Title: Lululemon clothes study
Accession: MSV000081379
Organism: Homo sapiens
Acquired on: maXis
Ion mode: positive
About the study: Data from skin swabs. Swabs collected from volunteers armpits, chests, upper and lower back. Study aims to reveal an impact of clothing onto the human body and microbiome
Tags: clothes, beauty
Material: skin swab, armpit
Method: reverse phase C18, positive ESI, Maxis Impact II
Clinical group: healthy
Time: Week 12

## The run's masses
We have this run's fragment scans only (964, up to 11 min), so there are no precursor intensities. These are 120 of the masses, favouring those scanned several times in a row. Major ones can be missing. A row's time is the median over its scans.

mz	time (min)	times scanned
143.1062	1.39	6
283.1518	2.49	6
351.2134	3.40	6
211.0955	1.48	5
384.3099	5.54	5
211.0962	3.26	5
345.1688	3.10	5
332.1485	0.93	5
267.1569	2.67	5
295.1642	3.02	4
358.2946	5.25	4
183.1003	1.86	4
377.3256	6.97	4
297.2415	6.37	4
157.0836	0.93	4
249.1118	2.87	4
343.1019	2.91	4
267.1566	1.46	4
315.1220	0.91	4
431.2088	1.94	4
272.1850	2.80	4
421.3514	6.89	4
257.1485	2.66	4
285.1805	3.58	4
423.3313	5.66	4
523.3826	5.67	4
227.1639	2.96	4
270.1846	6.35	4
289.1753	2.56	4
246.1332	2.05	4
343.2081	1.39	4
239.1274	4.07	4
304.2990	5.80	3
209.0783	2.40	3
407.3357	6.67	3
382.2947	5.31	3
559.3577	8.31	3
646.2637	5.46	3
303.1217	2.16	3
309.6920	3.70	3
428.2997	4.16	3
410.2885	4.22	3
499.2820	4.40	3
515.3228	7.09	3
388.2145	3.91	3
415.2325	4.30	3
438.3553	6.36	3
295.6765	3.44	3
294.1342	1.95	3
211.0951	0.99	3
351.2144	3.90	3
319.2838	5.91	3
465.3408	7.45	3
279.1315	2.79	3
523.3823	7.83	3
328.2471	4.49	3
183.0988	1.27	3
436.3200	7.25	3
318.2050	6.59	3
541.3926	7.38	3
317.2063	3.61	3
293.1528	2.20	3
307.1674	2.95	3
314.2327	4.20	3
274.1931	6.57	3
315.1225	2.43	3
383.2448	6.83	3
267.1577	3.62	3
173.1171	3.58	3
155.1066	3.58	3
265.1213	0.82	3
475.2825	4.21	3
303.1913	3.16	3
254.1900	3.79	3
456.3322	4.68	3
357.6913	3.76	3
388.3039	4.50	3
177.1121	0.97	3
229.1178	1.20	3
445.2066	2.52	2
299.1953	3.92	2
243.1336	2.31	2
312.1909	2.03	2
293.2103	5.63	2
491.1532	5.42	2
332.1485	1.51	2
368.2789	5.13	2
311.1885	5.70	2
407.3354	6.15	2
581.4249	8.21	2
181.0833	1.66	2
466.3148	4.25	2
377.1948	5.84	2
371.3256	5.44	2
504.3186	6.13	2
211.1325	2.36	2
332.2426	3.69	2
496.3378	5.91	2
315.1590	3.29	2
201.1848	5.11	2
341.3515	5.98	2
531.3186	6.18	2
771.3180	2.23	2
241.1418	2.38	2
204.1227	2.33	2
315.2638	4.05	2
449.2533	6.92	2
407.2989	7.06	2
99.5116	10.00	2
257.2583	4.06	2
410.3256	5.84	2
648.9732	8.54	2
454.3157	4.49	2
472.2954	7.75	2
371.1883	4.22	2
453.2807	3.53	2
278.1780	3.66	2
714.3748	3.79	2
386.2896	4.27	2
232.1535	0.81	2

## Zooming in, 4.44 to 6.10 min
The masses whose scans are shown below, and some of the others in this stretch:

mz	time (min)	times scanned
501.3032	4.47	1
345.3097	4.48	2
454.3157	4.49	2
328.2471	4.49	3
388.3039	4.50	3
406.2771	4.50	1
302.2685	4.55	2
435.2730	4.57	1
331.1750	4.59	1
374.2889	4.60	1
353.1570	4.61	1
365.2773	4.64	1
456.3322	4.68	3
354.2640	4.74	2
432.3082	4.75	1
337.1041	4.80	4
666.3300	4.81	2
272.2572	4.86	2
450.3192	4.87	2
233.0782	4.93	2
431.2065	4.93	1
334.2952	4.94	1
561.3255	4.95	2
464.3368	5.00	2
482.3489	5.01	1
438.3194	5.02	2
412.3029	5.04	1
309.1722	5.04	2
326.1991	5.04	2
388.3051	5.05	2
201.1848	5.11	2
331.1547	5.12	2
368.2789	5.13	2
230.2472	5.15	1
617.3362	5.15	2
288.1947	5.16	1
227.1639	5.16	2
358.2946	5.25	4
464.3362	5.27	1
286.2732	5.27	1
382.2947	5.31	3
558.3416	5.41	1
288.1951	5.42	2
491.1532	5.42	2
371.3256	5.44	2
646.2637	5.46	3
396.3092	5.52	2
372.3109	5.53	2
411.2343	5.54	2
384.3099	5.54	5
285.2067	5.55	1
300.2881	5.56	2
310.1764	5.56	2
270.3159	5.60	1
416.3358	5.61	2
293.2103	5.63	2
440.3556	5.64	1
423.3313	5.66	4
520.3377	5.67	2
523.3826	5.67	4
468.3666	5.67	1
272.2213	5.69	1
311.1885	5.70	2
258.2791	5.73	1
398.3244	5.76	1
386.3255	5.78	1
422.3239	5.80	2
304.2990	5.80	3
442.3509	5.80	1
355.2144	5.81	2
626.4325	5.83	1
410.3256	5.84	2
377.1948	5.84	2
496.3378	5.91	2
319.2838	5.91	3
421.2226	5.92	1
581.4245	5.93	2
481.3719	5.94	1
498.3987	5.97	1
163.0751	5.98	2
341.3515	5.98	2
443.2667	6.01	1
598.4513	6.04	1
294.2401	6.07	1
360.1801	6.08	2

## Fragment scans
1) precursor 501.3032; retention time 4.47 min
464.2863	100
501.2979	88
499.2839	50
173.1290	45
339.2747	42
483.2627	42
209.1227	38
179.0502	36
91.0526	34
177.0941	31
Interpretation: Ion formula probably C25H45N2O6S+. This scan alone may not settle the call. Estimated probability 0.73.
Peak assignments: 501.2979 = C25H45N2O6S+ precursor | 339.2747 = C21H39OS+ | 177.0941 = C8H17O2S+ | 173.1290 = C8H17N2O2+ | 91.0526 = C7H7+
Possible structures for C25H44N2O6S [M+H]+ (probability): 0.22 CCCCCCCCCCC=CC=CC(SCC(N)C(=O)NCC(=O)O)C(O)CCCC(=O)O | 0.78 none of these

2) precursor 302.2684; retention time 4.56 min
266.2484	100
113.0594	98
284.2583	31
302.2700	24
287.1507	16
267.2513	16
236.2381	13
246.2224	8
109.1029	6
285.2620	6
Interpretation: Ion formula probably C17H36NO3+. Estimated probability 0.83.
Peak assignments: 302.2700 = C17H36NO3+ precursor | 284.2583 = C17H34NO2+ | 266.2484 = C17H32NO+ | 236.2381 = C16H30N+ | 113.0594 = C6H9O2+ | 109.1029 = C8H13+

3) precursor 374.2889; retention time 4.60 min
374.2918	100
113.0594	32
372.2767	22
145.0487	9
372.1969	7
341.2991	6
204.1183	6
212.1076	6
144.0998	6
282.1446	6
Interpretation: Ranked ion formulas (unconfirmed): C20H40NO5+, score 0.17. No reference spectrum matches.

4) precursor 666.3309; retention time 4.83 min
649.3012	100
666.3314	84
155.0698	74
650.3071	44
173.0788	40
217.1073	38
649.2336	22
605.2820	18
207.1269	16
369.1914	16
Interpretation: Composition C30H52NO15+; not identified further. This scan alone may not settle the call. Estimated probability 0.93.
Peak assignments: 666.3314 = C30H52NO15+ precursor | 649.3012 = C30H49O15+ | 605.2820 = C28H45O14+ | 369.1914 = C19H29O7+ | 217.1073 = C10H17O5+ | 155.0698 = C8H11O3+

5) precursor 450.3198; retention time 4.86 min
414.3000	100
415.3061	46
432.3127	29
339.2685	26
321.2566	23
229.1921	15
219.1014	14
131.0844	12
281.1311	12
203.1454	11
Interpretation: Ion C26H44NO5+, likely [M+H]+ of C26H43NO5; structure open. Estimated probability 0.90.
Peak assignments: 432.3127 = C26H42NO4+ | 414.3000 = C26H40NO3+ | 339.2685 = C24H35O+ | 321.2566 = C24H33+ | 219.1014 = C13H15O3+ | 203.1454 = C14H19O+ | 131.0844 = C10H11+
Possible structures for C26H43NO5 [M+H]+ (probability): 0.25 glycodeoxycholic acid, CC(CCC(=O)NCC(=O)O)C1CCC2C3CCC4CC(O)CCC4(C)C3CC(O)C12C | 0.05 Glycohyodeoxycholic acid, CC(CCC(=O)NCC(=O)O)C1CCC2C3CC(O)C4CC(O)CCC4(C)C3CCC12C | 0.70 none of these

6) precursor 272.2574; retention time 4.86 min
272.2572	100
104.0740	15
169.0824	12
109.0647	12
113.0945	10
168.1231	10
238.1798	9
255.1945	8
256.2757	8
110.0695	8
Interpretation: Composition C16H34NO2+; not identified further. This scan alone may not settle the call.

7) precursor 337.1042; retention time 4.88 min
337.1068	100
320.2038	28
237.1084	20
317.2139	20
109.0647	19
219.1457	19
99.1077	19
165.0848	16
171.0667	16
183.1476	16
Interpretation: Composition C18H18NaO5+; not identified further. Another ion of the same compound would help confirm this. Much of the strong signal is not assigned to this ion.

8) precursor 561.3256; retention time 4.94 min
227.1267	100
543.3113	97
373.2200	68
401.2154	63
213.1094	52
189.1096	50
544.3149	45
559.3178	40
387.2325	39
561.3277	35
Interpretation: Ion formula probably C28H49O11+.
Peak assignments: 561.3277 = C28H49O11+ precursor | 543.3113 = C28H47O10+ | 401.2154 = C20H33O8+ | 373.2200 = C19H33O7+ | 227.1267 = C12H19O4+

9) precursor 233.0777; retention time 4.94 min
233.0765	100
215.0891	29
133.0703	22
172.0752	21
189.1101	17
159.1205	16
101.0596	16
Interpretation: Ion formula probably C11H14NaO4+. This scan alone may not settle the call.

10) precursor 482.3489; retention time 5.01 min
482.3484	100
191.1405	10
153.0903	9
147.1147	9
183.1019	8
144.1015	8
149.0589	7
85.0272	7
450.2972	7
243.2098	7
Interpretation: Level 3: CAR 20:3;O2 | C27H47NO6 | [M+H]+.
Peak assignments: 482.3484 = C27H48NO6+ precursor | 243.2098 = C18H27+ | 183.1019 = C10H15O3+ | 153.0903 = C9H13O2+ | 149.0589 = C9H9O2+ | 144.1015 = C7H14NO2+ | 85.0272 = C4H5O2+

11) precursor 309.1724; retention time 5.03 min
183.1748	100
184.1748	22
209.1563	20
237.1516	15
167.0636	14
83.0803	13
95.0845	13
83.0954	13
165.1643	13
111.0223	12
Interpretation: No formula scored well. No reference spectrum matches.

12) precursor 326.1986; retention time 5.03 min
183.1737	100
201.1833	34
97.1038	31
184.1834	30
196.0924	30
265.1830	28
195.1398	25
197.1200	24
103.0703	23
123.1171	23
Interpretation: Precursor loses C8H13NO5 to 123.1171. No formula scored well. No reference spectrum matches.

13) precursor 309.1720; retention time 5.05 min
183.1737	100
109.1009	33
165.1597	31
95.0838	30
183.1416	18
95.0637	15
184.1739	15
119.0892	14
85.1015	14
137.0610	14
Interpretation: Ion formula probably C14H29O5S+. Estimated probability 0.58.
Peak assignments: 183.1737 = C12H23O+ | 137.0610 = C8H9O2+ | 119.0892 = C6H15S+ | 109.1009 = C8H13+ | 95.0838 = C7H11+ | 85.1015 = C6H13+
Possible structures for C14H28O5S [M+H]+ (probability): 0.38 2-dodecanoyloxyethanesulfonic acid, CCCCCCCCCCCC(=O)OCCS(=O)(=O)O | 0.07 2-hydroxyethylsulfonyl dodecanoate, CCCCCCCCCCCC(=O)OS(=O)(=O)CCO | 0.55 none of these

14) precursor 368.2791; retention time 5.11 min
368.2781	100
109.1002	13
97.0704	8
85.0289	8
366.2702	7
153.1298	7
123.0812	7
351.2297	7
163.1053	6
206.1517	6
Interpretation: Ion formula probably C21H38NO4+.

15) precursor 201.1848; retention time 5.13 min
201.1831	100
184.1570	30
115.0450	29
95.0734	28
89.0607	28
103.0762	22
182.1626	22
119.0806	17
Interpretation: Ion formula probably C12H25O2+.

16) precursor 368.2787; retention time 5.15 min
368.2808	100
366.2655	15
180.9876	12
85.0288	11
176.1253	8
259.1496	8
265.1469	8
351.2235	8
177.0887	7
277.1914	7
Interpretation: [M+H]+ of CAR 14:2, C21H37NO4 (rule-based lipid annotation).
Peak assignments: 368.2808 = C21H38NO4+ precursor | 85.0288 = C4H5O2+

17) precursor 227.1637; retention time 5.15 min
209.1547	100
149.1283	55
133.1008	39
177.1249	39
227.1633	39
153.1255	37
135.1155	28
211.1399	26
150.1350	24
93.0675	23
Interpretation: Composition C13H23O3+; not identified further. Much of the strong signal is not assigned to this ion.

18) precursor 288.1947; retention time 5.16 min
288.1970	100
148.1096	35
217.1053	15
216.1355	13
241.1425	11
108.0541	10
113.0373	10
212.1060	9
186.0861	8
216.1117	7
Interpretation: Ion formula probably C18H26NO2+. This scan alone may not settle the call.

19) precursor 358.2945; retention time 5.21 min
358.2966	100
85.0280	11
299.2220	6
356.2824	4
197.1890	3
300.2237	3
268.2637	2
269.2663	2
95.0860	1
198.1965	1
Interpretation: Lipid: CAR 13:0 (C20H39NO4, [M+H]+).
Peak assignments: 358.2966 = C20H40NO4+ precursor | 299.2220 = C17H31O4+ | 268.2637 = C17H34NO+ | 197.1890 = C13H25O+ | 95.0860 = C7H11+ | 85.0280 = C4H5O2+

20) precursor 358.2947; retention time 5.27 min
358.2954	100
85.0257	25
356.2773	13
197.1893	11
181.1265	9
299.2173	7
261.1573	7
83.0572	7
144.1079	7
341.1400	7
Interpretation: Ion formula probably C20H40NO4+. This scan alone may not settle the call.

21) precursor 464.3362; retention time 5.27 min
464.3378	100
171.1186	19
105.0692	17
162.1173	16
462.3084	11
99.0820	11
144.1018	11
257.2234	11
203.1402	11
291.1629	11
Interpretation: Ion formula probably C27H46NO5+.

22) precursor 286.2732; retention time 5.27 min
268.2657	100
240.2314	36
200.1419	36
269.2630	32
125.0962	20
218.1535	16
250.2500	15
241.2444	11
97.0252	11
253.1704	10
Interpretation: Composition C17H36NO2+; not identified further. Estimated probability 0.98.
Peak assignments: 268.2657 = C17H34NO+ | 240.2314 = C15H30NO+ | 125.0962 = C8H13O+

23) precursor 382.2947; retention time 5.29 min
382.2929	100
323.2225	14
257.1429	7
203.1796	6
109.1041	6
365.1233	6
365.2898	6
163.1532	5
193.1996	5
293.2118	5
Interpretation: Ion formula probably C22H40NO4+.

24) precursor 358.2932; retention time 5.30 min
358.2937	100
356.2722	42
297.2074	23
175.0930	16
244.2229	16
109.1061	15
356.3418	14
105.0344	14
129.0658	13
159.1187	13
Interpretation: Ion formula probably C20H40NO4+. This scan alone may not settle the call.

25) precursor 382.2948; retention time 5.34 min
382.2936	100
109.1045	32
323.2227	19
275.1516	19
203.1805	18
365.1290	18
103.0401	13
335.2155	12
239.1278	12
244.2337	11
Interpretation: Ion formula probably C22H40NO4+. This scan alone may not settle the call.

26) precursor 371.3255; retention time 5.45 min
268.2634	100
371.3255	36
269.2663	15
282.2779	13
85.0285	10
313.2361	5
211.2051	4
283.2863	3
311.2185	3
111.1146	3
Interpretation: Composition C21H43N2O3+; not identified further. Estimated probability 1.00.
Peak assignments: 371.3255 = C21H43N2O3+ precursor | 282.2779 = C18H36NO+ | 268.2634 = C17H34NO+ | 85.0285 = C4H5O2+

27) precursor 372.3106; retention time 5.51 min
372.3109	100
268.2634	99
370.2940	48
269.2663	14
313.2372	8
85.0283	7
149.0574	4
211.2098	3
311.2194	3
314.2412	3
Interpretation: Composition C21H42NO4+; not identified further. Estimated probability 0.98.
Peak assignments: 372.3109 = C21H42NO4+ precursor | 313.2372 = C18H33O4+ | 268.2634 = C17H34NO+ | 85.0283 = C4H5O2+

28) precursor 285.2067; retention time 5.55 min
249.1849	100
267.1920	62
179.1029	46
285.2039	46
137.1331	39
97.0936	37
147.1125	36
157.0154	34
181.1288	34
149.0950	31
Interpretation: Ion formula probably C16H29O4+. Much of the strong signal is not assigned to this ion.

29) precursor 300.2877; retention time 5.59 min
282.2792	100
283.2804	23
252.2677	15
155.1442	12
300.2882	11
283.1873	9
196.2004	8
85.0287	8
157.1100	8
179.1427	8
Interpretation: Composition C18H38NO2+; not identified further. Estimated probability 0.99.
Peak assignments: 300.2882 = C18H38NO2+ precursor | 282.2792 = C18H36NO+ | 252.2677 = C17H34N+ | 155.1442 = C10H19O+ | 85.0287 = C4H5O2+

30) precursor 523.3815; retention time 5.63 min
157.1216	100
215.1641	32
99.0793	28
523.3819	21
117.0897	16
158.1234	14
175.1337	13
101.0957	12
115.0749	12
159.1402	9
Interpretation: Ion C27H55O9+, likely [M+H]+ of C27H54O9; structure open. Estimated probability 0.92. Likely class: Organooxygen compounds.
Peak assignments: 523.3819 = C27H55O9+ precursor | 215.1641 = C12H23O3+ | 175.1337 = C9H19O3+ | 157.1216 = C9H17O2+ | 117.0897 = C6H13O2+ | 115.0749 = C6H11O2+ | 101.0957 = C6H13O+ | 99.0793 = C6H11O+
Possible structures for C27H54O9 [M+H]+ (probability): 0.14 C=CCOCC(C)OCC(C)OCC(C)OCC(C)OCC(C)OCC(C)OCC(C)OCC(C)O (in silico) | 0.04 C=CCOC(C)COC(C)COC(C)COC(C)COC(C)COC(C)COC(C)COC(C)CO (in silico) | 0.82 none of these

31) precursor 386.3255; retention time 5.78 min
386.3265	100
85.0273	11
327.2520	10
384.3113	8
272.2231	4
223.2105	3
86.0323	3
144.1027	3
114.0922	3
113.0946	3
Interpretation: acylcarnitine; CAR 15:0; C22H43NO4; [M+H]+.
Peak assignments: 386.3265 = C22H44NO4+ precursor | 327.2520 = C19H35O4+ | 272.2231 = C15H30NO3+ | 144.1027 = C7H14NO2+ | 114.0922 = C6H12NO+ | 113.0946 = C7H13O+ | 85.0273 = C4H5O2+

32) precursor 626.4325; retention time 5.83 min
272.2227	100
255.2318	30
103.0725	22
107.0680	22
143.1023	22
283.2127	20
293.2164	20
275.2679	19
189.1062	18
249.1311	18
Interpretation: No formula scored well. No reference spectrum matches.

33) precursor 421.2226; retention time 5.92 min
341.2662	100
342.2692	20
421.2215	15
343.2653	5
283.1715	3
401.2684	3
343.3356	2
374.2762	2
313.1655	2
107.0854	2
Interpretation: Ion C18H38NaO7S+, likely [M+Na]+ of C18H38O7S; structure open. Estimated probability 0.95. Likely class: Organic sulfuric acids and derivatives.
Peak assignments: 421.2215 = C18H38NaO7S+ precursor | 341.2662 = C18H38NaO4+
Possible structures for C18H38O7S [M+Na]+ (probability): 0.46 2-[2-(2-dodecoxyethoxy)ethoxy]ethyl hydrogen sulfate, CCCCCCCCCCCCOCCOCCOCCOS(=O)(=O)O | 0.54 none of these

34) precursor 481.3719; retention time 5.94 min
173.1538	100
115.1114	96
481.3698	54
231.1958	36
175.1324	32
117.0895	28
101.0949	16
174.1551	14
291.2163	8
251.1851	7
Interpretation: Ion C25H53O8+, likely [M+H]+ of C25H52O8; structure open. Estimated probability 0.95.
Peak assignments: 291.2163 = C15H31O5+ | 251.1851 = C12H27O5+ | 231.1958 = C13H27O3+ | 175.1324 = C9H19O3+ | 173.1538 = C10H21O2+ | 117.0895 = C6H13O2+ | 115.1114 = C7H15O+ | 101.0949 = C6H13O+
Possible structures for C25H52O8 [M+H]+ (probability): 0.15 CCCCOCC(C)OCC(C)OCC(C)OCC(C)OCC(C)OCC(C)OCC(C)O | 0.15 CC(C)COC(C)COC(C)COC(C)COC(C)COC(C)COC(C)COC(C)CO | 0.06 CCCCOC(C)COC(C)COC(C)COC(C)COC(C)COC(C)COC(C)CO | 0.04 CCC(C)OCC(C)OCC(C)OCC(C)OCC(C)OCC(C)OCC(C)OCC(C)O | 0.60 none of these

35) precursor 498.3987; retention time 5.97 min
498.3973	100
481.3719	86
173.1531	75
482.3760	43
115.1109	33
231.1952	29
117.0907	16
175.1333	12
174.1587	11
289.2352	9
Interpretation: Elutes with scan 34, and together they fit one molecule, C25H52O8, as [M+H]+ there and [M+NH4]+ here. So this ion is probably C25H56NO8+.
Peak assignments: 498.3973 = C25H56NO8+ precursor | 481.3719 = C25H53O8+ | 231.1952 = C13H27O3+ | 175.1333 = C9H19O3+ | 173.1531 = C10H21O2+ | 117.0907 = C6H13O2+ | 115.1109 = C7H15O+

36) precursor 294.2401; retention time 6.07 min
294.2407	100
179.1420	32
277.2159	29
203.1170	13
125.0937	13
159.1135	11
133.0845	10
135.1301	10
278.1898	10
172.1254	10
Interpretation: Composition C16H33NNaO2+; not identified further. Another ion of the same compound would help confirm this.

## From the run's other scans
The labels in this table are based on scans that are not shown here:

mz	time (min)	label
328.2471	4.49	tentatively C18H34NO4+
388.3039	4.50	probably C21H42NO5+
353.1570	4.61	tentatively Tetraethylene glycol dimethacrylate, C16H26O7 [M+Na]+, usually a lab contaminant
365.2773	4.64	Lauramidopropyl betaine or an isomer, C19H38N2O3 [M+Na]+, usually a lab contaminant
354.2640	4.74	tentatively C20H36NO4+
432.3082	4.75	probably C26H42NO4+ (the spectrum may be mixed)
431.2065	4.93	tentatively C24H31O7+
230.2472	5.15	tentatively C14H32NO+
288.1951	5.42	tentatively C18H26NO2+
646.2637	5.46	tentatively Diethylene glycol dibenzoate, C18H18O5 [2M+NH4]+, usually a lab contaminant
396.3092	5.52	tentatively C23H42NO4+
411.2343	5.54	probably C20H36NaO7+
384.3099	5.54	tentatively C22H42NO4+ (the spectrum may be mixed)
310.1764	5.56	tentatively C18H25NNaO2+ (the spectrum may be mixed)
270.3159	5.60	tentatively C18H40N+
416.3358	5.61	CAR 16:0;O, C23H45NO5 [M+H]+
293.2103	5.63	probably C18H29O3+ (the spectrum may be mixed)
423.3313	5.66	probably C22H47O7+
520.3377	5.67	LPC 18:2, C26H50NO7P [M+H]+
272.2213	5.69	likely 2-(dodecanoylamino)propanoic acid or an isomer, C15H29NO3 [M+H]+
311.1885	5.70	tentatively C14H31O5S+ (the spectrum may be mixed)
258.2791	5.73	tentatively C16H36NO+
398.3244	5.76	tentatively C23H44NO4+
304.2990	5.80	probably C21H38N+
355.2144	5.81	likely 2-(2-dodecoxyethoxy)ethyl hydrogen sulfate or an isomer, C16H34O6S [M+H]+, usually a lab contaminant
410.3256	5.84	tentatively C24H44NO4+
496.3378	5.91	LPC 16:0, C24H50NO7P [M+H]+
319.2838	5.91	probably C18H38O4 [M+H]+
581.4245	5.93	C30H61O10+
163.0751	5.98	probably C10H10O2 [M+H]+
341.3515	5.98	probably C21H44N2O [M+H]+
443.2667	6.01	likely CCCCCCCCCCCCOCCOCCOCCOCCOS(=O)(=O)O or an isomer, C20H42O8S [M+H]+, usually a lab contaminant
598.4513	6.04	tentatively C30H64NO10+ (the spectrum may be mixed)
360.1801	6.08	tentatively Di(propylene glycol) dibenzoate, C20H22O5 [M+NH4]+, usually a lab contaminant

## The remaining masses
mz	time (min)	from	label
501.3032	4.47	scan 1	tentatively C25H45N2O6S+
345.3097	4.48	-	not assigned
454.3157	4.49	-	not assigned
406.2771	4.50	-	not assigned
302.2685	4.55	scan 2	tentatively C17H36NO3+
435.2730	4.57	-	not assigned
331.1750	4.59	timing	probably [M+H]+ of the molecule that gives 353.1570 (tentatively Tetraethylene glycol dimethacrylate), usually a lab contaminant
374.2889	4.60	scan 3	not assigned
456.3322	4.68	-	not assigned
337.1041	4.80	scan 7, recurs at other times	probably C18H18NaO5+ (the spectrum may be mixed) (perhaps background, or a peak's tail)
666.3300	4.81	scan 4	probably C30H52NO15+
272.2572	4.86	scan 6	probably C16H34NO2+
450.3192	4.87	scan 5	probably C26H43NO5 [M+H]+
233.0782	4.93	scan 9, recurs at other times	tentatively C11H14NaO4+ (perhaps background, or a peak's tail)
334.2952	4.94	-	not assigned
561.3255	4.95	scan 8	tentatively C28H49O11+
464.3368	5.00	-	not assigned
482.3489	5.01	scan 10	CAR 20:3;O2, C27H47NO6 [M+H]+
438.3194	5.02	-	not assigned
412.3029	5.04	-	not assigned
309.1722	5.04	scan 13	tentatively C14H29O5S+
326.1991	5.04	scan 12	not assigned
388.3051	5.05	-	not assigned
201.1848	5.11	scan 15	tentatively C12H25O2+
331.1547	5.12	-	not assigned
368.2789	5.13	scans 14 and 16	CAR 14:2, C21H37NO4 [M+H]+
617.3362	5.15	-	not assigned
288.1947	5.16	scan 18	tentatively C18H26NO2+
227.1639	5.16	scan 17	probably C13H23O3+ (the spectrum may be mixed)
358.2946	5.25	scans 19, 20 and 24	CAR 13:0, C20H39NO4 [M+H]+
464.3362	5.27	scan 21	tentatively C27H46NO5+
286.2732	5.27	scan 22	C17H36NO2+
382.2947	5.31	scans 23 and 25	tentatively C22H40NO4+
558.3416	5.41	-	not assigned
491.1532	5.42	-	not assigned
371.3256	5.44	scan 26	C21H43N2O3+
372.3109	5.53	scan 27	C21H42NO4+
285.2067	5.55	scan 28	tentatively C16H29O4+ (the spectrum may be mixed)
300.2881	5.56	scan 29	C18H38NO2+
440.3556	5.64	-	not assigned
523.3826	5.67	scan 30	probably C27H54O9 [M+H]+
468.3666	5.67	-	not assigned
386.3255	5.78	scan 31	CAR 15:0, C22H43NO4 [M+H]+
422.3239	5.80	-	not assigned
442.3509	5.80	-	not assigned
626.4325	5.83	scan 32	not assigned
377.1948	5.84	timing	probably [M+Na]+ of the molecule that gives 355.2144 (likely 2-(2-dodecoxyethoxy)ethyl hydrogen sulfate or an isomer), usually a lab contaminant
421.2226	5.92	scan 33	probably C18H38O7S [M+Na]+
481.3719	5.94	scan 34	probably C25H52O8 [M+H]+
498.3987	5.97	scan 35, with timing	probably [M+NH4]+ of the molecule that gives 481.3719 (C25H52O8)
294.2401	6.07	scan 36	probably C16H33NNaO2+

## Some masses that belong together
- At 4.61 min, 2 masses probably come from one molecule, tentatively Tetraethylene glycol dimethacrylate (C16H26O7), usually a lab contaminant: 353.1570 [M+Na]+ and 331.1750 [M+H]+.
- At 5.81 min, 2 masses probably come from one molecule, likely 2-(2-dodecoxyethoxy)ethyl hydrogen sulfate or an isomer (C16H34O6S), usually a lab contaminant: 355.2144 [M+H]+ and 377.1948 [M+Na]+.
- At 5.94 min, 2 masses probably come from one molecule, C25H52O8: 481.3719 [M+H]+ and 498.3987 [M+NH4]+.